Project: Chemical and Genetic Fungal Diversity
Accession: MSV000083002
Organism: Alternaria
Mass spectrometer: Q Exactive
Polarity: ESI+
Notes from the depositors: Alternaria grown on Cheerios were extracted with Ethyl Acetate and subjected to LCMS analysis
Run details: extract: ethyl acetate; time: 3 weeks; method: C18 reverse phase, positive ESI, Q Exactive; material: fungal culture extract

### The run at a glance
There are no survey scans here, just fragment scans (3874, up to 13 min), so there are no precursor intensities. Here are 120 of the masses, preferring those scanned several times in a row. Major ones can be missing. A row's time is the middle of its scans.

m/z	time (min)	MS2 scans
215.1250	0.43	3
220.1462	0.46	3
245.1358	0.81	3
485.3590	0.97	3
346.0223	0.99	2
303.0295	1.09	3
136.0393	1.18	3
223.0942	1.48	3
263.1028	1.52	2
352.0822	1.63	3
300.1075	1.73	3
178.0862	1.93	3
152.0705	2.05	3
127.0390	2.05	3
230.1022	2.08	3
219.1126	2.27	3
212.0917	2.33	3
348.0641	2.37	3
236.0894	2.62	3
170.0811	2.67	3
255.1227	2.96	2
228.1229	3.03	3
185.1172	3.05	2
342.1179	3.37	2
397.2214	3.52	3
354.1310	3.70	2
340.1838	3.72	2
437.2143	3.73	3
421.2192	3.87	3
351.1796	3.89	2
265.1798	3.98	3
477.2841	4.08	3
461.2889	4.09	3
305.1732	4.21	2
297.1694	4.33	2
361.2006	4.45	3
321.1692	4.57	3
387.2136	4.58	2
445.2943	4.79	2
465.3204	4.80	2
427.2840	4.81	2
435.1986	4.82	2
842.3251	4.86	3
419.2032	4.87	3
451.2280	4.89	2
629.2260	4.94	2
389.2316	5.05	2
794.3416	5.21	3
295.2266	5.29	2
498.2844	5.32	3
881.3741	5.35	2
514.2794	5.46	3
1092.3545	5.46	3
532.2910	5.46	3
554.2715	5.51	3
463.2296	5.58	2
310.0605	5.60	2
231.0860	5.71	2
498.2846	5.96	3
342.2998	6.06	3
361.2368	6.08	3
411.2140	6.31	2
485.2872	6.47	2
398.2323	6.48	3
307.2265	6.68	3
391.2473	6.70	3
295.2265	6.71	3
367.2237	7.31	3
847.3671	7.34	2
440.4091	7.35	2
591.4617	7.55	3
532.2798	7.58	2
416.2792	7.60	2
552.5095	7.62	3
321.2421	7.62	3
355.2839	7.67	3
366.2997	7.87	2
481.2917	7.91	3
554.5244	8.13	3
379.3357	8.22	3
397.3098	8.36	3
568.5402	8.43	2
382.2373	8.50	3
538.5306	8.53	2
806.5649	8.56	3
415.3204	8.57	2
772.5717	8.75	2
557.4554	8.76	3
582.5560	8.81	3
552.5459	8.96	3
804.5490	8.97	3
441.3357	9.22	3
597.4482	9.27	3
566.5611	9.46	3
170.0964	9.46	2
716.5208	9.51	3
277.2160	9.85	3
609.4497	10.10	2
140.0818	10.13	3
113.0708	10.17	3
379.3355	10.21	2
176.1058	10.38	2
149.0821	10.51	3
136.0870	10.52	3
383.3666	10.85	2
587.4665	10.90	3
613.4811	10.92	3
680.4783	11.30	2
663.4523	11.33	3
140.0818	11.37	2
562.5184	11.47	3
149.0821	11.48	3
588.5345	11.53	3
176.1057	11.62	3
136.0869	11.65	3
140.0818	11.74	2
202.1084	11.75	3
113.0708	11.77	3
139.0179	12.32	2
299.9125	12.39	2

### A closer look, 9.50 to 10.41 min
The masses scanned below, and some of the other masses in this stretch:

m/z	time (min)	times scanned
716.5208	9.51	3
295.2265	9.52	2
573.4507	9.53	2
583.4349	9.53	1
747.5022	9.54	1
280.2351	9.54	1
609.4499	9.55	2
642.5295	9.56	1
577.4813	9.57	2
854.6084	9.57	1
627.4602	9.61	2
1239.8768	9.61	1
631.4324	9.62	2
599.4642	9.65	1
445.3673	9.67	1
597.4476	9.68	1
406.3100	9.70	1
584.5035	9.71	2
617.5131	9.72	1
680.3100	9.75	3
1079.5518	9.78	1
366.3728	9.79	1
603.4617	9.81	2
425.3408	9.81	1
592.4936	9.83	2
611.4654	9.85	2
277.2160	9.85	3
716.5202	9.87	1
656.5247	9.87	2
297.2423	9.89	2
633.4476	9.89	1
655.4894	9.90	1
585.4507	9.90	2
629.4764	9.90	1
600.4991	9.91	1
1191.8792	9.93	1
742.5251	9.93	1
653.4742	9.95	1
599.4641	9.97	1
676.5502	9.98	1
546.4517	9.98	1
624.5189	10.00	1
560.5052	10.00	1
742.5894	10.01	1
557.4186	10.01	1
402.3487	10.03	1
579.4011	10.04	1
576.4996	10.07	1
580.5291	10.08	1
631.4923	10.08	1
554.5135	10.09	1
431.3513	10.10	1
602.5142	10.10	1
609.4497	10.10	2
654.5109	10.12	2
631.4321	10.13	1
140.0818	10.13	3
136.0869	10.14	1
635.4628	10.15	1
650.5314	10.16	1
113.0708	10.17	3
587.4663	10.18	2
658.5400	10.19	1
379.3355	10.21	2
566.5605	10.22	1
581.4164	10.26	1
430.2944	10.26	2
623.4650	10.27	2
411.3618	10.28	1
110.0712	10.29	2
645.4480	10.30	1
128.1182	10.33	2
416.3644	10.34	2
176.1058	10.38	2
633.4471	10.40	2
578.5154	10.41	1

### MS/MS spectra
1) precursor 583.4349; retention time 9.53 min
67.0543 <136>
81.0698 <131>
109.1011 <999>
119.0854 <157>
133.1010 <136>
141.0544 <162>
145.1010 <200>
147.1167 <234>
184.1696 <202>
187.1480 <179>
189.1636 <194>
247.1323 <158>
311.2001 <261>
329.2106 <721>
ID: Ion formula probably C37H59O5+. Confidence 0.65.
Assigned peaks: 67.0543: C5H7+; 81.0698: C6H9+; 109.1011: C8H13+; 119.0854: C9H11+; 141.0544: C7H9O3+; 145.1010: C11H13+; 147.1167: C11H15+; 187.1480: C14H19+; 189.1636: C14H21+; 247.1323: C15H19O3+; 311.2001: C21H27O2+; 329.2106: C21H29O3+

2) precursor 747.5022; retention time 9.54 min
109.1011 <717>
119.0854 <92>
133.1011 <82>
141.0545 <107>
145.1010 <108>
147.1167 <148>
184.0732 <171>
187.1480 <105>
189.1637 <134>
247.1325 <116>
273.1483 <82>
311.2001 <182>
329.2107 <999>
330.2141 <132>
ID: Fragments with one fitting formula: 147.1167 C11H15+, 145.1010 C11H13+, 141.0545 C7H9O3+, 119.0854 C9H11+, 109.1011 C8H13+. Candidate ion formulas, none certain: C43H71O10+, score 0.35.

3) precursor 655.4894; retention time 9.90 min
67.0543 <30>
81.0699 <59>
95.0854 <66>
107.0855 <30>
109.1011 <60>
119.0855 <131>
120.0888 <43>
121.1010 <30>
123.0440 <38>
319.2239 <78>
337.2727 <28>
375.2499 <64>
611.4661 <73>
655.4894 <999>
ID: Ion formula probably C39H68NaO6+. This ion alone may not settle the call. Confidence 0.63.
Assigned peaks: 67.0543: C5H7+; 81.0699: C6H9+; 95.0854: C7H11+; 107.0855: C8H11+; 109.1011: C8H13+; 119.0855: C9H11+; 123.0440: C7H7O2+; 319.2239: C18H32NaO3+; 337.2727: C21H37O3+; 375.2499: C21H36NaO4+; 655.4894: precursor

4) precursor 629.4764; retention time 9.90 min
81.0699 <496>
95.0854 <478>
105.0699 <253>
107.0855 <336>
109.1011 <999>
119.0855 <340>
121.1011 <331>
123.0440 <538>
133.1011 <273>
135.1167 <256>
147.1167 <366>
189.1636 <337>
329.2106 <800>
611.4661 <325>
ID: Ion formula probably C39H65O6+. A better scan would help confirm this. Confidence 0.77.
Assigned peaks: 81.0699: C6H9+; 95.0854: C7H11+; 105.0699: C8H9+; 107.0855: C8H11+; 109.1011: C8H13+; 119.0855: C9H11+; 123.0440: C7H7O2+; 135.1167: C10H15+; 147.1167: C11H15+; 189.1636: C14H21+; 329.2106: C21H29O3+; 611.4661: C39H63O5+

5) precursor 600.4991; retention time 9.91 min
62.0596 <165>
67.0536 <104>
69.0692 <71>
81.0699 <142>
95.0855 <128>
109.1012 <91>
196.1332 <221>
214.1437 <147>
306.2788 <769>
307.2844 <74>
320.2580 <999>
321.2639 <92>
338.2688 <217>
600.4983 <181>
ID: Ion formula probably C38H66NO4+. This ion alone may not settle the call. Confidence 0.61.
Assigned peaks: 62.0596: C2H8NO+; 67.0536: C5H7+; 69.0692: C5H9+; 81.0699: C6H9+; 95.0855: C7H11+; 109.1012: C8H13+; 196.1332: C11H18NO2+; 214.1437: C11H20NO3+; 306.2788: C20H36NO+; 320.2580: C20H34NO2+; 338.2688: C20H36NO3+; 600.4983: precursor

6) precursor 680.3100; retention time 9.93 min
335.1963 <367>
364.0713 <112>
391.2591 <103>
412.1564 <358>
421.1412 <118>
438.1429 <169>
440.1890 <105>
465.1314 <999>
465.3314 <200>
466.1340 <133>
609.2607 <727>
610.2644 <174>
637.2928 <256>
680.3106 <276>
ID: No confident match or formula.

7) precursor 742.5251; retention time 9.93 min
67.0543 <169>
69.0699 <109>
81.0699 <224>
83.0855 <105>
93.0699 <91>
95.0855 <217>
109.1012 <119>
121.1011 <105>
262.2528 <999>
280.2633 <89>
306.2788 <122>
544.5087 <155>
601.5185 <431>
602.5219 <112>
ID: Ion formula probably C42H73NNaO8+. This ion alone may not settle the call. Confidence 0.57.
Assigned peaks: 67.0543: C5H7+; 69.0699: C5H9+; 81.0699: C6H9+; 83.0855: C6H11+; 93.0699: C7H9+; 95.0855: C7H11+; 109.1012: C8H13+; 262.2528: C18H32N+; 280.2633: C18H34NO+; 306.2788: C20H36NO+; 544.5087: C36H66NO2+; 601.5185: C39H69O4+

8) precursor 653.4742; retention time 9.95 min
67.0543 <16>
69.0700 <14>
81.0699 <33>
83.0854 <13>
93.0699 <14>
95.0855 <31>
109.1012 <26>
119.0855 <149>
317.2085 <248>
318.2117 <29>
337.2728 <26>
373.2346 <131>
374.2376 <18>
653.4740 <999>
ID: Ion formula probably C39H66NaO6+.
Assigned peaks: 67.0543: C5H7+; 69.0700: C5H9+; 81.0699: C6H9+; 83.0854: C6H11+; 93.0699: C7H9+; 95.0855: C7H11+; 109.1012: C8H13+; 119.0855: C9H11+; 317.2085: C18H30NaO3+; 337.2728: C21H37O3+; 373.2346: C21H34NaO4+; 653.4740: precursor

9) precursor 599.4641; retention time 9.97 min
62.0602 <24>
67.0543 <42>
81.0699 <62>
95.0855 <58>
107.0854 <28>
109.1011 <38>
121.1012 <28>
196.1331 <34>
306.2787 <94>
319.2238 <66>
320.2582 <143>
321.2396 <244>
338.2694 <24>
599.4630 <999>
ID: Ion formula probably C36H64NaO5+.
Assigned peaks: 67.0543: C5H7+; 81.0699: C6H9+; 95.0855: C7H11+; 107.0854: C8H11+; 109.1011: C8H13+; 319.2238: C18H32NaO3+; 321.2396: C18H34NaO3+; 599.4630: precursor

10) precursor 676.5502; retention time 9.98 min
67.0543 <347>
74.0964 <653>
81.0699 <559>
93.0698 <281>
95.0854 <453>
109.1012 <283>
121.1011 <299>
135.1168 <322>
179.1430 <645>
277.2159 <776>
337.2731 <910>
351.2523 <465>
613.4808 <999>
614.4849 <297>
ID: Candidate ion formulas, none certain: C41H74NO6+, score 0.89. Under C41H74NO6+: assigned product ions: 613.4808 C39H65O5+, 351.2523 C21H35O4+, 337.2731 C21H37O3+, 277.2159 C18H29O2+, 179.1430 C12H19O+, 135.1168 C10H15+, 109.1012 C8H13+, 95.0854 C7H11+, 93.0698 C7H9+, 81.0699 C6H9+, 67.0543 C5H7+.

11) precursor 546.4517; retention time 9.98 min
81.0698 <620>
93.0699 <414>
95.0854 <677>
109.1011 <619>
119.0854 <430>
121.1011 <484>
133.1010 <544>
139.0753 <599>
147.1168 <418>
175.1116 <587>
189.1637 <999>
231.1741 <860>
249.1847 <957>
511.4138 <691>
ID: Composition C34H60NO4+; not identified further. A better scan would help confirm this. Confidence 0.93.
Assigned peaks: 81.0698: C6H9+; 93.0699: C7H9+; 95.0854: C7H11+; 109.1011: C8H13+; 119.0854: C9H11+; 139.0753: C8H11O2+; 147.1168: C11H15+; 175.1116: C12H15O+; 189.1637: C14H21+; 231.1741: C16H23O+; 249.1847: C16H25O2+; 511.4138: C34H55O3+

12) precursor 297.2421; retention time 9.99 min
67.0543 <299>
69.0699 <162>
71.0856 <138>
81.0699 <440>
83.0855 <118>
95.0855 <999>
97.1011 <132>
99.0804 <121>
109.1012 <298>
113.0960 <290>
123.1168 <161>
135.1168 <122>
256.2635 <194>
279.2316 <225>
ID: A weak lead: FA 18:1;O2, C18H34O4, [M+H-H2O]+. Confidence 0.54.
Assigned peaks: 67.0543: C5H7+; 69.0699: C5H9+; 71.0856: C5H11+; 81.0699: C6H9+; 83.0855: C6H11+; 95.0855: C7H11+; 97.1011: C7H13+; 99.0804: C6H11O+; 109.1012: C8H13+; 113.0960: C7H13O+; 123.1168: C9H15+; 135.1168: C10H15+; 279.2316: C18H31O2+

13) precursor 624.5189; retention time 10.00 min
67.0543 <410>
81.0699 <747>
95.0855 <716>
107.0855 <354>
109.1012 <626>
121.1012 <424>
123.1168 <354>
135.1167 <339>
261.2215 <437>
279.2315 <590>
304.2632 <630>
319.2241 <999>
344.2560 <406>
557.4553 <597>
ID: Composition C37H70NO6+; not identified further. Confidence 0.92.
Assigned peaks: 67.0543: C5H7+; 81.0699: C6H9+; 95.0855: C7H11+; 107.0855: C8H11+; 109.1012: C8H13+; 123.1168: C9H15+; 135.1167: C10H15+; 261.2215: C18H29O+; 279.2315: C18H31O2+; 304.2632: C20H34NO+; 557.4553: C36H61O4+

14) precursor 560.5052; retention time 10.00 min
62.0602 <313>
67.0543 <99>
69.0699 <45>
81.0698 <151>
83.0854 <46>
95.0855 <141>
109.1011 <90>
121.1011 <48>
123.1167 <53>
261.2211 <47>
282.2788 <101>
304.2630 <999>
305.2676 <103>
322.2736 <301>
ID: Ion formula probably C36H66NO3+. A better scan would help confirm this. Confidence 0.64.
Assigned peaks: 62.0602: C2H8NO+; 67.0543: C5H7+; 69.0699: C5H9+; 81.0698: C6H9+; 83.0854: C6H11+; 95.0855: C7H11+; 109.1011: C8H13+; 123.1167: C9H15+; 261.2211: C18H29O+; 282.2788: C18H36NO+; 304.2630: C20H34NO+; 322.2736: C20H36NO2+

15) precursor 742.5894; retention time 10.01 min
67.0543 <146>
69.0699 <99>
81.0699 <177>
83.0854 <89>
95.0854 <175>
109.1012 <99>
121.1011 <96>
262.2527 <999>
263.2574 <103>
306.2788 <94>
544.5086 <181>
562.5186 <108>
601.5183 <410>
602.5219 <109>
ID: Fragments with one fitting formula: 109.1012 C8H13+, 95.0854 C7H11+, 83.0854 C6H11+, 81.0699 C6H9+, 69.0699 C5H9+, 67.0543 C5H7+.

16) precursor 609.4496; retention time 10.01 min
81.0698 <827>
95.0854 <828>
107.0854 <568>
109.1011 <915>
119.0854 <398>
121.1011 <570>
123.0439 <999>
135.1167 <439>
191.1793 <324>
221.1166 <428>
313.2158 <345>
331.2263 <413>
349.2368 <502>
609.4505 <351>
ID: Candidate ion formulas, none certain: C39H61O5+, score 0.90. The first would be C39H60O5 as [M+H]+. Under C39H61O5+: assigned ions: 349.2368 C21H33O4+, 331.2263 C21H31O3+, 313.2158 C21H29O2+, 221.1166 C13H17O3+, 191.1793 C14H23+, 135.1167 C10H15+, 123.0439 C7H7O2+, 119.0854 C9H11+, 109.1011 C8H13+, 107.0854 C8H11+, 95.0854 C7H11+, 81.0698 C6H9+. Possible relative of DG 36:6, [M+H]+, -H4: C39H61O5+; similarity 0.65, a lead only.

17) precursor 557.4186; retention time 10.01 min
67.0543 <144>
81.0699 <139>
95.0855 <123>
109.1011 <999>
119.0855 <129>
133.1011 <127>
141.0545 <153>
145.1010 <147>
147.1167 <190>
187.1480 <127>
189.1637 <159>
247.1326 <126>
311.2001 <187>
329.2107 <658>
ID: Ion formula probably C35H57O5+. Confidence 0.77.
Assigned peaks: 67.0543: C5H7+; 81.0699: C6H9+; 95.0855: C7H11+; 109.1011: C8H13+; 119.0855: C9H11+; 141.0545: C7H9O3+; 145.1010: C11H13+; 147.1167: C11H15+; 187.1480: C14H19+; 189.1637: C14H21+; 247.1326: C15H19O3+; 311.2001: C21H27O2+; 329.2107: C21H29O3+

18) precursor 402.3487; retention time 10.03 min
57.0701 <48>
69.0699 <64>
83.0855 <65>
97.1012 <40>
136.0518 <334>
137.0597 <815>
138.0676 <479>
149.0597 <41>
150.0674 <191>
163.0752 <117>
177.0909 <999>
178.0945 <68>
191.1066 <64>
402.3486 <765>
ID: Fragments with one fitting formula: 137.0597 C8H9O2+, 83.0855 C6H11+, 69.0699 C5H9+.

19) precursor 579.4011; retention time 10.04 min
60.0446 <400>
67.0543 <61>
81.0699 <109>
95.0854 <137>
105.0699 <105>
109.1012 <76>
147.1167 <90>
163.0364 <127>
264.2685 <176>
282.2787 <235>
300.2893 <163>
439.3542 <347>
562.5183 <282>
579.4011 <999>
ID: Ion formula probably C35H56NaO5+. This ion alone may not settle the call.

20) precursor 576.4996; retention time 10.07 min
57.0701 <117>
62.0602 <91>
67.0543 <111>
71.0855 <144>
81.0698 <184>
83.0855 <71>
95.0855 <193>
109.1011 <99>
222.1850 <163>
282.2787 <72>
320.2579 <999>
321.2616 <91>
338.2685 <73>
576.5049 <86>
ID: Fragments with one fitting formula: 109.1011 C8H13+, 95.0855 C7H11+, 83.0855 C6H11+, 81.0698 C6H9+, 71.0855 C5H11+, 67.0543 C5H7+, 62.0602 C2H8NO+, 57.0701 C4H9+. Candidate ion formulas, none certain: C36H66NO4+, score 0.44.

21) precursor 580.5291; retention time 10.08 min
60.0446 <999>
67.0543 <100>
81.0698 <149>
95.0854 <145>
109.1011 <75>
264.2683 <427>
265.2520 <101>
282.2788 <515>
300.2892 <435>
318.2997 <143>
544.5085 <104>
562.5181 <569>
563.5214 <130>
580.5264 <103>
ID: A weak lead: Cer 36:2;O3, C36H69NO4, [M+H]+. Confidence 0.51.
Assigned peaks: 60.0446: C2H6NO+; 67.0543: C5H7+; 81.0698: C6H9+; 95.0854: C7H11+; 109.1011: C8H13+; 264.2683: C18H34N+; 265.2520: C18H33O+; 282.2788: C18H36NO+; 300.2892: C18H38NO2+; 318.2997: C18H40NO3+; 544.5085: C36H66NO2+; 562.5181: C36H68NO3+; 580.5264: precursor

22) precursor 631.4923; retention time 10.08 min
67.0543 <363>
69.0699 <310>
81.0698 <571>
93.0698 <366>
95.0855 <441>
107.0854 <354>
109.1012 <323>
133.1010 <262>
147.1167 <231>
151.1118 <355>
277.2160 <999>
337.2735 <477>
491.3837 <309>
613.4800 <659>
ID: Ion formula probably C39H67O6+.
Assigned peaks: 67.0543: C5H7+; 69.0699: C5H9+; 81.0698: C6H9+; 93.0698: C7H9+; 95.0855: C7H11+; 107.0854: C8H11+; 109.1012: C8H13+; 147.1167: C11H15+; 151.1118: C10H15O+; 277.2160: C18H29O2+; 337.2735: C21H37O3+

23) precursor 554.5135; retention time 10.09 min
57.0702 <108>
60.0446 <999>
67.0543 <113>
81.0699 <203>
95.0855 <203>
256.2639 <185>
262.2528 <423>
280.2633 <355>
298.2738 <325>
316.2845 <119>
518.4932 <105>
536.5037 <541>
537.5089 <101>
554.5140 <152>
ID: A weak lead: Cer 34:1;O3, C34H67NO4, [M+H]+. Confidence 0.65.
Assigned peaks: 57.0702: C4H9+; 60.0446: C2H6NO+; 67.0543: C5H7+; 81.0699: C6H9+; 95.0855: C7H11+; 256.2639: C16H34NO+; 262.2528: C18H32N+; 280.2633: C18H34NO+; 298.2738: C18H36NO2+; 316.2845: C18H38NO3+; 518.4932: C34H64NO2+; 536.5037: C34H66NO3+; 554.5140: precursor

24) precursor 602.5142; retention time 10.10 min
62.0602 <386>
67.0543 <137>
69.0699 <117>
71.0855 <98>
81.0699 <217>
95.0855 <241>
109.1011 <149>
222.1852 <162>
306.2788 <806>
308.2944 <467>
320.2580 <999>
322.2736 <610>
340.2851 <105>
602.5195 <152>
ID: Ion formula probably C38H68NO4+. A better scan would help confirm this. Confidence 0.80.
Assigned peaks: 62.0602: C2H8NO+; 67.0543: C5H7+; 69.0699: C5H9+; 71.0855: C5H11+; 81.0699: C6H9+; 95.0855: C7H11+; 109.1011: C8H13+; 222.1852: C14H24NO+; 306.2788: C20H36NO+; 308.2944: C20H38NO+; 320.2580: C20H34NO2+; 322.2736: C20H36NO2+; 340.2851: C20H38NO3+; 602.5195: precursor

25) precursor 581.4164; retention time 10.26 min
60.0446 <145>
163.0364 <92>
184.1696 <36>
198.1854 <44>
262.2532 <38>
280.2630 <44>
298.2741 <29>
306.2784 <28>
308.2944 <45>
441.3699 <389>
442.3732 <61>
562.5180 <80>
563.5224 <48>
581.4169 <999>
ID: Composition C35H58NaO5+; not identified further. This ion alone may not settle the call. Confidence 0.97.
Assigned peaks: 163.0364: C7H8NaO3+; 441.3699: C28H50NaO2+; 581.4169: precursor

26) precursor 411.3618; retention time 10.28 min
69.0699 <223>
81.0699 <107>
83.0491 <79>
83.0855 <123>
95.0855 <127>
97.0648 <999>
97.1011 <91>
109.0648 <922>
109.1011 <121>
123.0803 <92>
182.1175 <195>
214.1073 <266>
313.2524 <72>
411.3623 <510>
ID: Ion C29H47O+, likely [M+H]+ of C29H46O; structure open. Confidence 0.95. Class: Steroids and steroid derivatives.
Chance of each structure for C29H46O [M+H]+: 21% Stigmasta-4,22-dien-3-one, CCC(C=CC(C)C1CCC2C3CCC4=CC(=O)CCC4(C)C3CCC12C)C(C)C; 3% C=C(CCC(C)C1CCC2C3CCC4=CC(=O)CCC4(C)C3CCC12C)C(C)CC; 76% something else
Assigned peaks: 69.0699: C5H9+; 81.0699: C6H9+; 83.0491: C5H7O+; 83.0855: C6H11+; 95.0855: C7H11+; 97.0648: C6H9O+; 97.1011: C7H13+; 109.0648: C7H9O+; 109.1011: C8H13+; 123.0803: C8H11O+; 313.2524: C22H33O+; 411.3623: precursor

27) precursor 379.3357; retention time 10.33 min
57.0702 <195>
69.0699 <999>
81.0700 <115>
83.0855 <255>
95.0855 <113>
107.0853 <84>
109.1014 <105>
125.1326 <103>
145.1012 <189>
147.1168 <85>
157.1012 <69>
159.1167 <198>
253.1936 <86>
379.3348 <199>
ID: Composition C28H43+; not identified further. Confidence 1.00. Class: Steroids and steroid derivatives.
Chance of each structure: 26% Ergosterol, CC(C)C(C)C=CC(C)C1CCC2C3=CC=C4CC(O)CCC4(C)C3CCC21C as [M+H-H2O]+; 8% CC(C)C(C)C=CC(C)C1CCC2C3C(O)C=C4CC(O)CCC4(C)C3CCC12C as [M+H-2H2O]+; 4% CC1=C(C=CC2=CCCC3(C)C2CCC3C(C)C=CC(C)C(C)C)CC(O)CC1 as [M+H-H2O]+; 3% ergosta-7,22-diene-3beta,6beta-diol, CC(C)C(C)C=CC(C)C1CCC2C3=CC(O)C4CC(O)CCC4(C)C3CCC21C as [M+H-2H2O]+; 59% something else
Assigned peaks: 57.0702: C4H9+; 69.0699: C5H9+; 81.0700: C6H9+; 83.0855: C6H11+; 95.0855: C7H11+; 107.0853: C8H11+; 109.1014: C8H13+; 125.1326: C9H17+; 145.1012: C11H13+; 147.1168: C11H15+; 157.1012: C12H13+; 159.1167: C12H15+; 379.3348: precursor

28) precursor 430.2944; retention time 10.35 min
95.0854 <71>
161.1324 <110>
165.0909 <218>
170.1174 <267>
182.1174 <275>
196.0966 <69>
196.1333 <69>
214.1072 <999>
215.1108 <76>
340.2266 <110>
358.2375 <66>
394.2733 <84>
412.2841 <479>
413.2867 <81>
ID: [M+H]+ of C26H39NO4; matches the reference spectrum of CCC(C)c1c(O)c(C(=O)C2C3C(C)CC(C)CC3C=CC2C2(C)OC2C)c(O)n1C.
Assigned peaks: 95.0854: C7H11+; 161.1324: C12H17+; 170.1174: C9H16NO2+ (*c1c(O)c(C(C)CC)n(C)c1O); 182.1174: C10H16NO2+; 196.0966: C10H14NO3+ (*C(=O)c1c(O)c(C(C)CC)n(C)c1O); 196.1333: C11H18NO2+; 214.1072: C10H16NO4+; 340.2266: C22H30NO2+; 358.2375: C22H32NO3+ (*C1C=CC2CC(C)CC(C)C2C1C(=O)c1c(O)c(C(C)CC)n(C)c1O); 394.2733: C26H36NO2+; 412.2841: C26H38NO3+

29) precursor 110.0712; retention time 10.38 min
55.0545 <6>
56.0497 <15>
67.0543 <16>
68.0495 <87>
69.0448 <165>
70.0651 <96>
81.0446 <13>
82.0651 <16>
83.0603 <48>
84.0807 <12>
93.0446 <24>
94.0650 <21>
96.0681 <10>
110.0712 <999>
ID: Composition C5H8N3+; not identified further. Confidence 1.00.
Assigned peaks: 56.0497: C3H6N+; 68.0495: C4H6N+; 69.0448: C3H5N2+; 70.0651: C4H8N+; 81.0446: C4H5N2+; 83.0603: C4H7N2+; 93.0446: C5H5N2+; 110.0712: precursor

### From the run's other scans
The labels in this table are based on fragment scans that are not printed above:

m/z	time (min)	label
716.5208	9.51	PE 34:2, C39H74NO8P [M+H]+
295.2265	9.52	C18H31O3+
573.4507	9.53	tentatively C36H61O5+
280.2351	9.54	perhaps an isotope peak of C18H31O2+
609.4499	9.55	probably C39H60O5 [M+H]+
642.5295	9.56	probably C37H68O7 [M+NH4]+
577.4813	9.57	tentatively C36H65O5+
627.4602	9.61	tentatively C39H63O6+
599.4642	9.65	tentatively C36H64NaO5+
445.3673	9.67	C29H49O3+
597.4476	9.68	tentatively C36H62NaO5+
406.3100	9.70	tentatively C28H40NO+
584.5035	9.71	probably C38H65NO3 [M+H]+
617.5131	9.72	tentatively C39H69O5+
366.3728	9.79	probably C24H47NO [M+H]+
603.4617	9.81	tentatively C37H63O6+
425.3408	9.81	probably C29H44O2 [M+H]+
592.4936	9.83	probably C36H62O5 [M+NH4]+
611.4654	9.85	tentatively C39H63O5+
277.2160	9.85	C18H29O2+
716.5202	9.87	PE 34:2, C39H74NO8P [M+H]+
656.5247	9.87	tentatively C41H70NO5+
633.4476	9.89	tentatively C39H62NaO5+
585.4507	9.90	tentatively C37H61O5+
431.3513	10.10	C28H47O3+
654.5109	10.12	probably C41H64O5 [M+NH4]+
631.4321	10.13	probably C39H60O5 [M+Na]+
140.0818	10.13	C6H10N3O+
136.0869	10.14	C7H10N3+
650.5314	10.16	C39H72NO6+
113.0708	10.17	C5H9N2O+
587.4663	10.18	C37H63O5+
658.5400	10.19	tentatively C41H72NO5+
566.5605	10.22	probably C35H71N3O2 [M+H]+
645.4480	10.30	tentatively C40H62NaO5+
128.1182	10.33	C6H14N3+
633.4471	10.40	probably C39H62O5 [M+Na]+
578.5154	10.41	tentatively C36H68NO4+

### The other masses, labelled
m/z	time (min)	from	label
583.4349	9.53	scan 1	tentatively C37H59O5+
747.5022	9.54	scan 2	unassigned
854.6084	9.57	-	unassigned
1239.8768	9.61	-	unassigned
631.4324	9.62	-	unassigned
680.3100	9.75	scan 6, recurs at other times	unassigned (perhaps background, or a peak's tail)
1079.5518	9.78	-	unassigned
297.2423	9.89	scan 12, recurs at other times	tentatively FA 18:1;O2, C18H34O4 [M+H-H2O]+ (perhaps background, or a peak's tail)
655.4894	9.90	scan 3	tentatively C39H68NaO6+
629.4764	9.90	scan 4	tentatively C39H65O6+
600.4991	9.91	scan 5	tentatively C38H66NO4+
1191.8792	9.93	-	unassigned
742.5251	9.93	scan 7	tentatively C42H73NNaO8+
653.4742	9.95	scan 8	tentatively C39H66NaO6+
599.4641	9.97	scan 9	tentatively C36H64NaO5+
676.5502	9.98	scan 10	unassigned
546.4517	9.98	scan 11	probably C34H60NO4+
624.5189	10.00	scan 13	C37H70NO6+
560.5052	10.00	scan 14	tentatively C36H66NO3+
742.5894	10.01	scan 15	unassigned
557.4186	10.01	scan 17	tentatively C35H57O5+
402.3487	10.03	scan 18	unassigned
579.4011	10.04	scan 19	tentatively C35H56NaO5+
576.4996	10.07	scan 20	unassigned
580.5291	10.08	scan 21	tentatively Cer 36:2;O3, C36H69NO4 [M+H]+
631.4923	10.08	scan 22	tentatively C39H67O6+
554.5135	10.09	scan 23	tentatively Cer 34:1;O3, C34H67NO4 [M+H]+
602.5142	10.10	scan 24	tentatively C38H68NO4+
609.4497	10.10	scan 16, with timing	probably [M+H]+ of the molecule that gives 631.4321 (C39H60O5)
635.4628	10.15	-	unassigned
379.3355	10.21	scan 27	C28H43+
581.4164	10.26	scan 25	probably C35H58NaO5+
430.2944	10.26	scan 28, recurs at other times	putatively CCC(C)c1c(O)c(C(=O)C2C3C(C)CC(C)CC3C=CC2C2(C)OC2C)c(O)n1C, C26H39NO4 [M+H]+ (perhaps background, or a peak's tail)
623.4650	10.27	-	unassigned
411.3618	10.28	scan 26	probably C29H46O [M+H]+
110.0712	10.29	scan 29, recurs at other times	C5H8N3+ (perhaps background, or a peak's tail)
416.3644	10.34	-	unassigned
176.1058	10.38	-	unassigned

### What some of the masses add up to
- At 10.13 min, 2 masses probably come from one molecule, C39H60O5: 631.4321 [M+Na]+ and 609.4497 [M+H]+.